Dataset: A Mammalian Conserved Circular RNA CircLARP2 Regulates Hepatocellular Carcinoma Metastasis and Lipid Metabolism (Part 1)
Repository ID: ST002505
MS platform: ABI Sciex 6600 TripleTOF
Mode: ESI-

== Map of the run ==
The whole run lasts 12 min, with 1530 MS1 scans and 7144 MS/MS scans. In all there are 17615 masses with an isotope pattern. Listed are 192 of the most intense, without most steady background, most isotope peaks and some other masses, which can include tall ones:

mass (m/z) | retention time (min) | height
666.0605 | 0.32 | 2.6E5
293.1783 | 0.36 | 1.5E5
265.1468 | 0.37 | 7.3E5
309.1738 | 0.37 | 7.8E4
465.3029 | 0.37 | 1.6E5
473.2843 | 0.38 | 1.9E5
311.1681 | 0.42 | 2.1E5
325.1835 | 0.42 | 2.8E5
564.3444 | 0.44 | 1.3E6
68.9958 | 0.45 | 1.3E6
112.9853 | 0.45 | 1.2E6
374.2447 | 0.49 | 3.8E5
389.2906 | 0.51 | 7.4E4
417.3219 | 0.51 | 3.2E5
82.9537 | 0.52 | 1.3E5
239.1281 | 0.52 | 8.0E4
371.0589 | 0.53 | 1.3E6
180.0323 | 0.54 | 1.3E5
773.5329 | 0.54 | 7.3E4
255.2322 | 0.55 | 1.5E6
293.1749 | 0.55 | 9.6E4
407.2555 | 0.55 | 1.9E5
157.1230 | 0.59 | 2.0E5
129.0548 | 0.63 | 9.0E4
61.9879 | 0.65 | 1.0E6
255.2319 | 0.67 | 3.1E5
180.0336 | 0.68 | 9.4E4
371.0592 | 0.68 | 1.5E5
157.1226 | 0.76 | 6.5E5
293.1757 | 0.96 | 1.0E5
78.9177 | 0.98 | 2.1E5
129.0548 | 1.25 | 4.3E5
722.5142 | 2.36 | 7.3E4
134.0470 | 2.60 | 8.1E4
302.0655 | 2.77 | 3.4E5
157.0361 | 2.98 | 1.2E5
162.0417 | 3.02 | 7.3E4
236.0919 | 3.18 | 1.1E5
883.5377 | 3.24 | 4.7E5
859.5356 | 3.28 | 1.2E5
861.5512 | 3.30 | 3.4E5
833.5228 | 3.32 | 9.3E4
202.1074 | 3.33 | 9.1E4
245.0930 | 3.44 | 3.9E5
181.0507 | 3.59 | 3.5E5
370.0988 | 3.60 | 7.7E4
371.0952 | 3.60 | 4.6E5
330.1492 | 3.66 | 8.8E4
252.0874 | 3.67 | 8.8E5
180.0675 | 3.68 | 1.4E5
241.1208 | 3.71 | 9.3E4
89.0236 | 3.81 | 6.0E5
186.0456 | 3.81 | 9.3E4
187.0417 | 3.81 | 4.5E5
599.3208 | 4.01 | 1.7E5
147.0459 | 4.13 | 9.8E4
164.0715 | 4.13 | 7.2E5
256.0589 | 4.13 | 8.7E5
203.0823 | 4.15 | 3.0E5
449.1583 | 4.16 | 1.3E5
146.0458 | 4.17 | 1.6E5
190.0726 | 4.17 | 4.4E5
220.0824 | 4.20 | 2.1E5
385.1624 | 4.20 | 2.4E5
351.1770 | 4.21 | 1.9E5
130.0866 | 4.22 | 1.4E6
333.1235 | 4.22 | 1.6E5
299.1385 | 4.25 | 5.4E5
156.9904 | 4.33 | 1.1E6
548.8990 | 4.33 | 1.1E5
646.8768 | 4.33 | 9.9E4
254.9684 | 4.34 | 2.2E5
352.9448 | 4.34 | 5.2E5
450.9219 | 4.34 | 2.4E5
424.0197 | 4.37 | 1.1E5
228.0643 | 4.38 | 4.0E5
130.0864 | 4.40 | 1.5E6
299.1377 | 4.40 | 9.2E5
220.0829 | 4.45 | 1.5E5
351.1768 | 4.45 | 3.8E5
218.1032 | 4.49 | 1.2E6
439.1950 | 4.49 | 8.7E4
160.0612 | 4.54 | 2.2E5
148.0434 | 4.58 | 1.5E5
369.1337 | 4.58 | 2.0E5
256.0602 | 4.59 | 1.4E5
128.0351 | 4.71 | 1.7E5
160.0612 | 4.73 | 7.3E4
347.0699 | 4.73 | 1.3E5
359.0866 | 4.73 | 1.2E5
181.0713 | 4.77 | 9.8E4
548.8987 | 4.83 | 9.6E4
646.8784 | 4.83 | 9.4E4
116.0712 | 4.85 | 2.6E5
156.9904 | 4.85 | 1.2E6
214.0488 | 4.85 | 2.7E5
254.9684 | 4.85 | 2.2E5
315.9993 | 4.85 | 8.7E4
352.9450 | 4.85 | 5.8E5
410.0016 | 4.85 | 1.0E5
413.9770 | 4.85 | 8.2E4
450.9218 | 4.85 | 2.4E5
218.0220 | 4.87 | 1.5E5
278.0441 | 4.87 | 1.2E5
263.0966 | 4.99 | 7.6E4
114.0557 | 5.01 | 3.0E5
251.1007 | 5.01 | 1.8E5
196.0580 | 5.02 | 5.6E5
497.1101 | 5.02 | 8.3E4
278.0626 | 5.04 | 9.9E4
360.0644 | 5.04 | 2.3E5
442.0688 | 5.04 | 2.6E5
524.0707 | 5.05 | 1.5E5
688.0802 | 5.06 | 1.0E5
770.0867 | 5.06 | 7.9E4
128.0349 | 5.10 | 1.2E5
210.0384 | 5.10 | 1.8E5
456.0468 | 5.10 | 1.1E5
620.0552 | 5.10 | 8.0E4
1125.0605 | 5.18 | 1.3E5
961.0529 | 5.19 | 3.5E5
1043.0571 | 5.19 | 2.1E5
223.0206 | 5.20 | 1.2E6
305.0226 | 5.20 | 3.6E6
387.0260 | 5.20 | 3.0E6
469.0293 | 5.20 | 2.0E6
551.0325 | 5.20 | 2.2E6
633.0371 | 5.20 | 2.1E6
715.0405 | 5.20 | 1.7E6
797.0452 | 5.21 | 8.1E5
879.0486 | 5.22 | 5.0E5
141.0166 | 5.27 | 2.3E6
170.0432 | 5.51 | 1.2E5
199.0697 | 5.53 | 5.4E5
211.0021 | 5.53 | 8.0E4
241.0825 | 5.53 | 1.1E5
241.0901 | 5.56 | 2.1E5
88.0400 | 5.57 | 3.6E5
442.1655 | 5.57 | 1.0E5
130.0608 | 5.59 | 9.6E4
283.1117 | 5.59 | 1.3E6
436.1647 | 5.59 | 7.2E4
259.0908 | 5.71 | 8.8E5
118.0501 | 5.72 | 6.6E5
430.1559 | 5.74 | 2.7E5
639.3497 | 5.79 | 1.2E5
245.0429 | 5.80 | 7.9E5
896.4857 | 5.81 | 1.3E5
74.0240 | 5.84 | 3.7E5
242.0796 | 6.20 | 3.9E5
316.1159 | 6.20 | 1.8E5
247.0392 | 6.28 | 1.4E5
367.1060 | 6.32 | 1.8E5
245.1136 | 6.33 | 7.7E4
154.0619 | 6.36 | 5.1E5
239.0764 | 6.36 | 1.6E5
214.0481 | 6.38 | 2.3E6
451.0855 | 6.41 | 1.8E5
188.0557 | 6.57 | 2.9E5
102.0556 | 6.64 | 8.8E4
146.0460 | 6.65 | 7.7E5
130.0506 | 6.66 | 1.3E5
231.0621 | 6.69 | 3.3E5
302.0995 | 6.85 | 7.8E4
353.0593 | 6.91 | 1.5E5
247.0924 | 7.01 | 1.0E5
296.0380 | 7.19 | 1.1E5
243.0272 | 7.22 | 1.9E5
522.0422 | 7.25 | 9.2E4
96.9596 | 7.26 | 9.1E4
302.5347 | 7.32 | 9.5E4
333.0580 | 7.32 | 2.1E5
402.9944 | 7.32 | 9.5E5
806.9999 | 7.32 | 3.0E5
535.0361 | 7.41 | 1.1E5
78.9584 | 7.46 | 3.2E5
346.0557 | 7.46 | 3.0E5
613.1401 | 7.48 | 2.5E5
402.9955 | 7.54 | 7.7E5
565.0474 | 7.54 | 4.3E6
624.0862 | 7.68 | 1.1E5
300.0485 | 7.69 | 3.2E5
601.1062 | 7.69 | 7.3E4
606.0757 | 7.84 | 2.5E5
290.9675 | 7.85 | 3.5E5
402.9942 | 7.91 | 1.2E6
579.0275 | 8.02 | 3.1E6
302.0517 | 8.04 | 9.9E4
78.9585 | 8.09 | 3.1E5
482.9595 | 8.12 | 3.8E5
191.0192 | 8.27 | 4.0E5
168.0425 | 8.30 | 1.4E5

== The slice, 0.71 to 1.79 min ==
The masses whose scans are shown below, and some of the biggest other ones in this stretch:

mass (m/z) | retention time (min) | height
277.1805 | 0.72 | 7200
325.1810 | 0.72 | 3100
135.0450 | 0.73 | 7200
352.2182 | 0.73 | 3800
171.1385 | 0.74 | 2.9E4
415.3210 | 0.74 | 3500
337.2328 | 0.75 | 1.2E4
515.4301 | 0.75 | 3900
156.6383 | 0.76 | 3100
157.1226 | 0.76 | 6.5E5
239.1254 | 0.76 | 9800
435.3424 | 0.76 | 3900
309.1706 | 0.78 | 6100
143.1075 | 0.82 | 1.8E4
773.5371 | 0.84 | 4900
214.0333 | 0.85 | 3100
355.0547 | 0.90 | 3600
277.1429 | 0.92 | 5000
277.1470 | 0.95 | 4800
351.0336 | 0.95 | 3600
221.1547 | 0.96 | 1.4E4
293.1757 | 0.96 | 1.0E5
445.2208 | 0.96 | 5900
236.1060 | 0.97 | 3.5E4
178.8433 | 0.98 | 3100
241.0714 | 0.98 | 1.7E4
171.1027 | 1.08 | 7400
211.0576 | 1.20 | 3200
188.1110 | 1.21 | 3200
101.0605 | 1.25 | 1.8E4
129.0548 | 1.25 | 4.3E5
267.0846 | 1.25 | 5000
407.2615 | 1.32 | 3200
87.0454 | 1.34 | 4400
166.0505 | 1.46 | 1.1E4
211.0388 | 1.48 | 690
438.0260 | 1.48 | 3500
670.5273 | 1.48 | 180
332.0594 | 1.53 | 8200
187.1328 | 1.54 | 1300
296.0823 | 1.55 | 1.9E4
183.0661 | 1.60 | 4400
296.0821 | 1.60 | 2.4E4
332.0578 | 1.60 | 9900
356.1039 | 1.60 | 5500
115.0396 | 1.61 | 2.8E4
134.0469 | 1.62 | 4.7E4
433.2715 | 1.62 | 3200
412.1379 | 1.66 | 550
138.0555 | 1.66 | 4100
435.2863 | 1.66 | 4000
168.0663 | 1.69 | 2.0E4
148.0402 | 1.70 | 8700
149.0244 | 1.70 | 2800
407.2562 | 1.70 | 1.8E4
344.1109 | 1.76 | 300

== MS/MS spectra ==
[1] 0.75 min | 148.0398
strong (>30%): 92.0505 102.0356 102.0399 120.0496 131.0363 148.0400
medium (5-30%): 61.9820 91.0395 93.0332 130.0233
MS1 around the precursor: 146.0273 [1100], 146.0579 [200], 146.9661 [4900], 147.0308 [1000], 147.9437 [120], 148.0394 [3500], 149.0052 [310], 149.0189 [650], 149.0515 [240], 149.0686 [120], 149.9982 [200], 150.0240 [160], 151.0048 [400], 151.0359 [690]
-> Ion formula C8H6NO2-; adduct and structure open.

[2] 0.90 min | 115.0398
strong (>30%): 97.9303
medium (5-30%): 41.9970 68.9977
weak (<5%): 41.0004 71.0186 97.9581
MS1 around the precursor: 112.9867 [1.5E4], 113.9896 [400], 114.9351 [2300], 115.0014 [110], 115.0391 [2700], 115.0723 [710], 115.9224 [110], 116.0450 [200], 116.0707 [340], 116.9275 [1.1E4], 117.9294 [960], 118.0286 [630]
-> Ion C5H7O3-, likely [M-H]- of C5H8O3; structure open. Some main peaks are unassigned, so the spectrum may be mixed. The spectrum may be mixed.

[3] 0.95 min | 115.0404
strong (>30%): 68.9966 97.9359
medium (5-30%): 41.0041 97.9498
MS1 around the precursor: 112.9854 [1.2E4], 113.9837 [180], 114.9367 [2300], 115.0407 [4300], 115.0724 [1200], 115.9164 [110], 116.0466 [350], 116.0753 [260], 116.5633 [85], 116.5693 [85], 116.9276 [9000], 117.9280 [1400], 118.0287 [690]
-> Best ion formula, uncertain: C5H7O3-. This scan alone may not settle the call. Some main peaks are unassigned, so the spectrum may be mixed.

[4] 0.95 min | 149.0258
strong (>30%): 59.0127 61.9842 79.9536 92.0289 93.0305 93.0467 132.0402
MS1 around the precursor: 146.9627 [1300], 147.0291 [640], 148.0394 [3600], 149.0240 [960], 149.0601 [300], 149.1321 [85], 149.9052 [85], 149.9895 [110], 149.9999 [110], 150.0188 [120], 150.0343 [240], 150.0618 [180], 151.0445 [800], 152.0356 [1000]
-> Best ion formula, uncertain: C8H5O3-. This scan alone may not settle the call. Some main peaks are unassigned, so the spectrum may be mixed.

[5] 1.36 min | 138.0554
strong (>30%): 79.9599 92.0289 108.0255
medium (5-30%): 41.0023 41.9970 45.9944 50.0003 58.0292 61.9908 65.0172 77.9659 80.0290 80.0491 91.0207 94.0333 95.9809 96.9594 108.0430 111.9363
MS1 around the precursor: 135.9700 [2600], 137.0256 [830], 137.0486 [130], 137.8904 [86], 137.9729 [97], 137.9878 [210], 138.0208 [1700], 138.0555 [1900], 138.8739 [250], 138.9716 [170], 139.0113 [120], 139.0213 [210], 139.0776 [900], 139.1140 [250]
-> Best ion formula, uncertain: C7H8NO2-. Some main peaks are unassigned, so the spectrum may be mixed. The spectrum may be mixed.

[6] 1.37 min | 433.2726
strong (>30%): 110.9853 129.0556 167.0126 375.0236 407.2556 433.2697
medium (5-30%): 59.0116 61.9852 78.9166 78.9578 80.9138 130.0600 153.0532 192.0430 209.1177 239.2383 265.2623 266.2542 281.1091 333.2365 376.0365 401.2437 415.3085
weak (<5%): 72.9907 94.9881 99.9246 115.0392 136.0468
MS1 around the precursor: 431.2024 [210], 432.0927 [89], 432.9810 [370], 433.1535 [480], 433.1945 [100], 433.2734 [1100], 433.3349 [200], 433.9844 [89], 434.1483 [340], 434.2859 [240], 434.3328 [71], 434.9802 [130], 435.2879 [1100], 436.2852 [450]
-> Candidate ion formulas, none certain: C22H42O6P- 0.65. Top candidate: [M-H]- of C22H43O6P. If C22H42O6P-: assigned product ions: 407.2556 C20H40O6P-, 401.2437 C21H38O5P-, 239.2383 C16H31O-, 209.1177 C12H17O3-, 129.0556 C6H9O3-, 110.9853 CH4O4P-, 78.9578 O3P-. The spectrum may be mixed.

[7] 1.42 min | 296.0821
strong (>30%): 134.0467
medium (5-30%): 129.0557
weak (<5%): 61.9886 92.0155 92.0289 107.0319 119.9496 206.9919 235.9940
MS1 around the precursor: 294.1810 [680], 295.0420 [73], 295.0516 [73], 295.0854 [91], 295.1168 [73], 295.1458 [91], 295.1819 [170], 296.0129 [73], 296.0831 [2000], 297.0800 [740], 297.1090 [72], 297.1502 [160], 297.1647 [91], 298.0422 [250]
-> Tentatively 5'-methylthioadenosine, CSCC1OC(n2cnc3c(N)ncnc32)C(O)C1O (C11H15N5O3S, [M-H]-).
Chance of each structure for C11H15N5O3S [M-H]-: 5'-methylthioadenosine, CSCC1OC(n2cnc3c(N)ncnc32)C(O)C1O, p=0.52; something else, p=0.48
Peak assignments: 129.0557 = C6H9O3-; 134.0467 = C5H4N5-

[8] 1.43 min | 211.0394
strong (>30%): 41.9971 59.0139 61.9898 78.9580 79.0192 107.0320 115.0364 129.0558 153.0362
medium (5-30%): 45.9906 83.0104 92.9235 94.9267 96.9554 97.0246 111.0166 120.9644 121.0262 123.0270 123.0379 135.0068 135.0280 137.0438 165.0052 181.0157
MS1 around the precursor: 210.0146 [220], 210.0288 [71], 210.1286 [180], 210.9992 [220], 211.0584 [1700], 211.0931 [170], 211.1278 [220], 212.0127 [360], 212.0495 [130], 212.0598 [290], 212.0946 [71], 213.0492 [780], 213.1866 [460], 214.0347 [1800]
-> By mass alone: 79.0192 C5H3O-, 59.0139 C2H3O2-.

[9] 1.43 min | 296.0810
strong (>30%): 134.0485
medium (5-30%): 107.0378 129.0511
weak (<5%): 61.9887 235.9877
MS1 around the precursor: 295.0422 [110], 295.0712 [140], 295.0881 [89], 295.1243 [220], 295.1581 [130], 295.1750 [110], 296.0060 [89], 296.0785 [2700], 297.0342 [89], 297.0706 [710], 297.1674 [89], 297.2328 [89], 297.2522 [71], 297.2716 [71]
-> Tentatively 5'-methylthioadenosine, CSCC1OC(n2cnc3c(N)ncnc32)C(O)C1O (C11H15N5O3S, [M-H]-).
Chance of each structure for C11H15N5O3S [M-H]-: 5'-methylthioadenosine, CSCC1OC(n2cnc3c(N)ncnc32)C(O)C1O, p=0.52; something else, p=0.48
Peak assignments: 134.0485 = C7H6N2O-•

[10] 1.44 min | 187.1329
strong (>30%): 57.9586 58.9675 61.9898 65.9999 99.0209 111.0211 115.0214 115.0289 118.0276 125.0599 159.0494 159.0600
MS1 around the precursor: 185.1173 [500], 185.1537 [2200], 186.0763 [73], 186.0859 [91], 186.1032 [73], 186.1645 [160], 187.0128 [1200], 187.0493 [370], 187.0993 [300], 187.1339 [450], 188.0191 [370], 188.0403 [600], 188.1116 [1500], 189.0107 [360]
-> Ion formula C10H19O3-; adduct and structure open. This scan alone may not settle the call. Some main peaks are unassigned, so the spectrum may be mixed. The spectrum may be mixed.

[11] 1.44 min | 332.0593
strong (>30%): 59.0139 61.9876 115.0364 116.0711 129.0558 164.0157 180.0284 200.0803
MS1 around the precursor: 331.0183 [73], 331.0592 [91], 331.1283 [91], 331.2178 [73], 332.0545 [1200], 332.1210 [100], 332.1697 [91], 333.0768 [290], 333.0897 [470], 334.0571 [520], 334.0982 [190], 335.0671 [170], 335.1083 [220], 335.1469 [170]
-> Ion formula C11H15ClN5O3S-; adduct and structure open. This ion alone may not settle the call.
Peak assignments: 59.0139 = C2H3O2-; 116.0711 = C5H10NO2-; 129.0558 = C6H9O3-

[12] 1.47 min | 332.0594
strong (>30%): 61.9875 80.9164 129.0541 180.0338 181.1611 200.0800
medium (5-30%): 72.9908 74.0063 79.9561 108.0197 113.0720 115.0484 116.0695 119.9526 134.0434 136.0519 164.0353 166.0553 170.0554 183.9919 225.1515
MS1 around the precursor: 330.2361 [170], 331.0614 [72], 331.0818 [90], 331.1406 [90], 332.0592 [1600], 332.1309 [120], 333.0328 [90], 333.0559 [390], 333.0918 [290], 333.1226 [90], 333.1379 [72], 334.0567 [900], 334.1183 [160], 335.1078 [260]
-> Appears at about the same time as scan 7, and the two masses fit one molecule, C11H15N5O3S, as [M-H]- there and [M+Cl]- here. So this ion is probably C11H15ClN5O3S-.
Peak assignments: 74.0063 = C2H4NS-; 108.0197 = C4H2N3O-; 113.0720 = C5H9N2O-; 136.0519 = C6H6N3O-

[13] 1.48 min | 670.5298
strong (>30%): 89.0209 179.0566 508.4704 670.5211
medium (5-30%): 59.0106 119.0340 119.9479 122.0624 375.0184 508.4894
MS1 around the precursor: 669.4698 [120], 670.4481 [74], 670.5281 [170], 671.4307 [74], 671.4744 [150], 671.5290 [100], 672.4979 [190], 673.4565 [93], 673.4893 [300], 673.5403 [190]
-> Probably HexCer 32:1;O2, C38H73NO8, as [M-H]-. The spectrum may be mixed.
Peak assignments: 119.0340 = C4H7O4-; 179.0566 = C6H11O6-; 508.4704 = C32H62NO3-; 508.4894 = C36H62N-; 670.5211 = C38H72NO8- precursor

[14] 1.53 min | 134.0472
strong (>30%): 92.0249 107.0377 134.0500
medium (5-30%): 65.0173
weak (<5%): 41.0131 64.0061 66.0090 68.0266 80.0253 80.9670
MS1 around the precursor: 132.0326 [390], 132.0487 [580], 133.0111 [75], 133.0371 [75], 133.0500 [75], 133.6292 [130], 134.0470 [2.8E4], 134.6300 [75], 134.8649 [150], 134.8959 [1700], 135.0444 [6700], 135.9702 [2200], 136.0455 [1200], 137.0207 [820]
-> Comes out with scan 7, which has this ion among its fragments, so it may be a piece formed before the scan. Going by this scan only: Putatively Adenine (C5H5N5, [M-H]-): Nc1ncnc2[nH]cnc12.
Peak assignments: 80.0253 = C3H2N3-; 92.0249 = C4H2N3-

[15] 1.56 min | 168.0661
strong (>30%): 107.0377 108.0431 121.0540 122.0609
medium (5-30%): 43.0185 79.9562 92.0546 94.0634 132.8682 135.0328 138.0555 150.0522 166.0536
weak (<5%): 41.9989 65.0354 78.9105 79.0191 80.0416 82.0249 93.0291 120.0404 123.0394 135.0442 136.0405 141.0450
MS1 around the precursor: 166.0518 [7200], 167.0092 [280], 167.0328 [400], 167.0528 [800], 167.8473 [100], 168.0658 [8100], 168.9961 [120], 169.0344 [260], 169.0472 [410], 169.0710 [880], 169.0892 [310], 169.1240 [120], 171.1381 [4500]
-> Putatively pyridoxine (C8H11NO3, [M-H]-): Cc1ncc(CO)c(CO)c1O.
Peak assignments: 107.0377 = C6H5NO-•; 121.0540 = C7H7NO-•; 122.0609 = C7H8NO-; 136.0405 = C7H6NO2-; 138.0555 = C7H8NO2-

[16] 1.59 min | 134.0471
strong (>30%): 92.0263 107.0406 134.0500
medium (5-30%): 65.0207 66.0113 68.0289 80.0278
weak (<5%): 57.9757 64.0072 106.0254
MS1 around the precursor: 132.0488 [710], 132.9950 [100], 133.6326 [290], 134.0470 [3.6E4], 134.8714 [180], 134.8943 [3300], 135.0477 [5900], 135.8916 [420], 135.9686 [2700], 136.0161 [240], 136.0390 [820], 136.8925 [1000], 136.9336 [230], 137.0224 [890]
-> Appears at about the same time as scan 7, whose fragments include this mass, so it may be a piece broken off in the ion source. Without that clue: [M-H]- of Adenine (C5H5N5); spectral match. Nc1ncnc2[nH]cnc12.
Peak assignments: 92.0263 = C4H2N3-

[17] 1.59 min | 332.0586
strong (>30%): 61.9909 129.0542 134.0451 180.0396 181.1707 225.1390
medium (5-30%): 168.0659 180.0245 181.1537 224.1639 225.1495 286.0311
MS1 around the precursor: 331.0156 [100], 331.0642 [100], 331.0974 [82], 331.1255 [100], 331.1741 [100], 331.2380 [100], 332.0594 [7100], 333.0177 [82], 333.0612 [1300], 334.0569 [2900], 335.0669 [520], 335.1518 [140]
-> Appears at about the same time as scan 7, and the two masses fit one molecule, C11H15N5O3S, as [M-H]- there and [M+Cl]- here. That would make the ion C11H15ClN5O3S-.
Peak assignments: 286.0311 = C10H11ClN4O2S-•

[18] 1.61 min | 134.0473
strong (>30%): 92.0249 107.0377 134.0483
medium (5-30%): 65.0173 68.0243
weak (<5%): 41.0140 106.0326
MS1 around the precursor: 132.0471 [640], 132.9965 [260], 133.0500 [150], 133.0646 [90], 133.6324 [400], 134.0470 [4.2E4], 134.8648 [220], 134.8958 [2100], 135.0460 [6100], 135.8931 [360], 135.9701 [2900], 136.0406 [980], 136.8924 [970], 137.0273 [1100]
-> Elutes with scan 7, which has this ion among its fragments, so it may be a piece formed before the scan. From this scan alone: Neutral formula C5H5N5 ([M-H]-); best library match Adenine, SMILES Nc1ncnc2[nH]cnc12.
Peak assignments: 92.0249 = C4H2N3-; 134.0483 = C5H4N5- precursor

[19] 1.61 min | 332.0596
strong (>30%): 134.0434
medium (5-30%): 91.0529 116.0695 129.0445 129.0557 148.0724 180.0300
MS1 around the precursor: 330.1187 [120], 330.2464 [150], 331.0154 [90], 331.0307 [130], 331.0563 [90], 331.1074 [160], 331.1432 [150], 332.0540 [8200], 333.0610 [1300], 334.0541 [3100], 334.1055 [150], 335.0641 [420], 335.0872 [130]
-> [M+Cl]- of C11H15N5O3S; probably 5'-methylthioadenosine, CSCC1OC(n2cnc3c(N)ncnc32)C(O)C1O or a near isomer. This ion alone may not settle the call.
Peak assignments: 129.0445 = C8H5N2-; 129.0557 = C6H9O3-; 148.0724 = C4H10N3O3-

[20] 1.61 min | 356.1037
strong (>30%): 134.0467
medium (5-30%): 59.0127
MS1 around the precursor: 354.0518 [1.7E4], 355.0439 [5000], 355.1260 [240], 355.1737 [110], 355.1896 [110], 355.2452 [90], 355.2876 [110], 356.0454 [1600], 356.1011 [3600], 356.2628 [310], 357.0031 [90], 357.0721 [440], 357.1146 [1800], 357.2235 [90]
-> Elutes with scan 7, and together they fit one molecule, C11H15N5O3S, as [M-H]- there and [M+CH3COO]- here. [M+CH3COO]- of C11H15N5O3S, probably 5'-methylthioadenosine, CSCC1OC(n2cnc3c(N)ncnc32)C(O)C1O.
Chance of each structure for C11H15N5O3S [M+CH3COO]-: 5'-methylthioadenosine, CSCC1OC(n2cnc3c(N)ncnc32)C(O)C1O, p=0.81; something else, p=0.19

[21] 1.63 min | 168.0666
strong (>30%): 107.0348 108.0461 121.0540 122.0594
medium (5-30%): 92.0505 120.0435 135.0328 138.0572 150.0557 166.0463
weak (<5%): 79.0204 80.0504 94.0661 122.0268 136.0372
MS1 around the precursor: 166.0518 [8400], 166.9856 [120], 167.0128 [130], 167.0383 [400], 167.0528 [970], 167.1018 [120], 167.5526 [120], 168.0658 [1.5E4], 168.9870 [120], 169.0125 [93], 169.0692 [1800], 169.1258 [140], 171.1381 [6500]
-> [M-H]-, C8H11NO3, Cc1ncc(CO)c(CO)c1O, pyridoxine [level 2] A positional isomer or stereoisomer could give the same spectrum.
Peak assignments: 80.0504 = C5H6N-; 92.0505 = C6H6N-; 94.0661 = C6H8N-; 108.0461 = C6H6NO-; 121.0540 = C7H7NO-•; 138.0572 = C7H8NO2-; 150.0557 = C8H8NO2-

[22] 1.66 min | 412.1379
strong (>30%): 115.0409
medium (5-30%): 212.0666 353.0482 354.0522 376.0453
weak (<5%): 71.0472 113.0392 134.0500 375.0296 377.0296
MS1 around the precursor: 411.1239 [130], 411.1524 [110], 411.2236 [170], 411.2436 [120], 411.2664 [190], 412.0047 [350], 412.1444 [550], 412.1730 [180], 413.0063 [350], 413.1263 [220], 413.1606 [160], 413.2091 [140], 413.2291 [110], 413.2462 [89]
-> Candidate ion formulas, none certain: C17H22N3O9- 0.08.

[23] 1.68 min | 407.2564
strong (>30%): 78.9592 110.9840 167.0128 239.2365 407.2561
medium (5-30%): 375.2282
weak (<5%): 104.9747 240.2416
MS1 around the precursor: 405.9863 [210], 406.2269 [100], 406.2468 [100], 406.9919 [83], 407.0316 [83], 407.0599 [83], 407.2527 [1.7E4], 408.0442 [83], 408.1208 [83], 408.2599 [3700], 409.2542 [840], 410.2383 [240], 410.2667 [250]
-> Ion formula C20H40O6P-; adduct and structure open.
Peak assignments: 78.9592 = O3P-; 104.9747 = C2H2O3P-; 110.9840 = CH4O4P-; 239.2365 = C16H31O-; 375.2282 = C19H36O5P-; 407.2561 = C20H40O6P- precursor

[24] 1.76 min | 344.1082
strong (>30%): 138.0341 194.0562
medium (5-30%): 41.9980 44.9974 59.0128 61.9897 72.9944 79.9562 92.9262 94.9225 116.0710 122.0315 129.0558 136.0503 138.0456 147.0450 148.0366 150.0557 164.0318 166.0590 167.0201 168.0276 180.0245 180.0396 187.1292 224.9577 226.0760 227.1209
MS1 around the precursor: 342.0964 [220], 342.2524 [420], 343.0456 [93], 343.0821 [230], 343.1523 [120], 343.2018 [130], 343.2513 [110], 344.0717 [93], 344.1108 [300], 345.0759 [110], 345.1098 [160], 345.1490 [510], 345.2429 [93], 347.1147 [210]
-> By mass alone: 116.0710 C5H10NO2-, 59.0128 C2H3O2-. The spectrum may be mixed.

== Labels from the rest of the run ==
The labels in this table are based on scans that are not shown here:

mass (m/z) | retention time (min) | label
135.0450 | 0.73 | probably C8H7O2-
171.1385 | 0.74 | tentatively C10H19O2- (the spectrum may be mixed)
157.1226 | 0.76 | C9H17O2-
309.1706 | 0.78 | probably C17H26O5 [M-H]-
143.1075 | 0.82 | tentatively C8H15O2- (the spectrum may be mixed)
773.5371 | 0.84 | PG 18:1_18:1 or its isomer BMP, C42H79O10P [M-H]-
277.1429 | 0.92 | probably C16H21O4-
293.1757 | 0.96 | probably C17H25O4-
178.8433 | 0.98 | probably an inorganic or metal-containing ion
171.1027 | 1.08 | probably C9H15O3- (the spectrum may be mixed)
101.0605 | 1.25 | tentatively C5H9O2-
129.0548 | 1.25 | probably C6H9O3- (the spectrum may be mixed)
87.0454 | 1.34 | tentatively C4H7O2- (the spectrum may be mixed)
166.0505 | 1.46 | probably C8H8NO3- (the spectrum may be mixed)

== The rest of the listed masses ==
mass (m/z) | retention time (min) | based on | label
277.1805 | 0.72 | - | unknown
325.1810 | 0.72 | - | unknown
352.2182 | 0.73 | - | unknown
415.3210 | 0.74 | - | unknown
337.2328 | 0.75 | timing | probably [2M+Na-2H]- of the molecule that gives 157.1226 (C9H18O2)
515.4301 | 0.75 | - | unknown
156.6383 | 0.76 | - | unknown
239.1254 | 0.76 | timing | probably [M-H+CH3COONa]- of the molecule that gives 157.1226 (C9H18O2)
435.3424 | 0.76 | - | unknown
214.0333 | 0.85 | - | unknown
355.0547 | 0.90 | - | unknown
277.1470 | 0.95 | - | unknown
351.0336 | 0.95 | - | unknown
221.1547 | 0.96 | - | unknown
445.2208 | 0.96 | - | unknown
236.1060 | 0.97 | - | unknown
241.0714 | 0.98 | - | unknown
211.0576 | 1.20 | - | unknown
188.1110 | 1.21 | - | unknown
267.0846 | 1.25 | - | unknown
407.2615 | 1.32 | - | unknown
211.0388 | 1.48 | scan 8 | unknown
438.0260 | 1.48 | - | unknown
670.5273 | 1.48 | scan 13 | likely HexCer 32:1;O2, C38H73NO8 [M-H]- (the spectrum may be mixed)
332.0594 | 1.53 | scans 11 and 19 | likely 5'-methylthioadenosine or an isomer, C11H15N5O3S [M+Cl]-
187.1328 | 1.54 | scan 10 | probably C10H19O3- (the spectrum may be mixed)
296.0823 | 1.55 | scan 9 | tentatively 5'-methylthioadenosine, C11H15N5O3S [M-H]-
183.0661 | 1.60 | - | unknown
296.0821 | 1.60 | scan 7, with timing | probably [M-H]- of the molecule that gives 356.1039 (likely 5'-methylthioadenosine)
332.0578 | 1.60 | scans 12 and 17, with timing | probably [M+Cl]- of the molecule that gives 356.1039 (likely 5'-methylthioadenosine)
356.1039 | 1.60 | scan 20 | likely 5'-methylthioadenosine, C11H15N5O3S [M+CH3COO]-
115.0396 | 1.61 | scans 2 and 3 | probably C5H8O3 [M-H]- (the spectrum may be mixed)
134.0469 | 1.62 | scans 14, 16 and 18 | putatively Adenine, C5H5N5 [M-H]-
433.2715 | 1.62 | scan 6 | unknown
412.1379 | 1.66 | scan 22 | unknown
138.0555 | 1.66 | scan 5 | tentatively C7H8NO2- (the spectrum may be mixed)
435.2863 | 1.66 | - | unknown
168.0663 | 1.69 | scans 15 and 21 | putatively pyridoxine, C8H11NO3 [M-H]-
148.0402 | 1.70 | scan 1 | probably C8H6NO2-
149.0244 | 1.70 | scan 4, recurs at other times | tentatively C8H5O3- (the spectrum may be mixed) (perhaps background, or a peak's tail)
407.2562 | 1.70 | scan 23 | C20H40O6P-
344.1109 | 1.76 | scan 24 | unknown

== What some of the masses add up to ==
- At 0.76 min, 3 masses probably come from one molecule, C9H18O2: 157.1226 [M-H]-, 239.1254 [M-H+CH3COONa]- and 337.2328 [2M+Na-2H]-.
- At 1.60 min, 3 masses probably come from one molecule, likely 5'-methylthioadenosine (C11H15N5O3S): 356.1039 [M+CH3COO]-, 296.0821 [M-H]- and 332.0578 [M+Cl]-.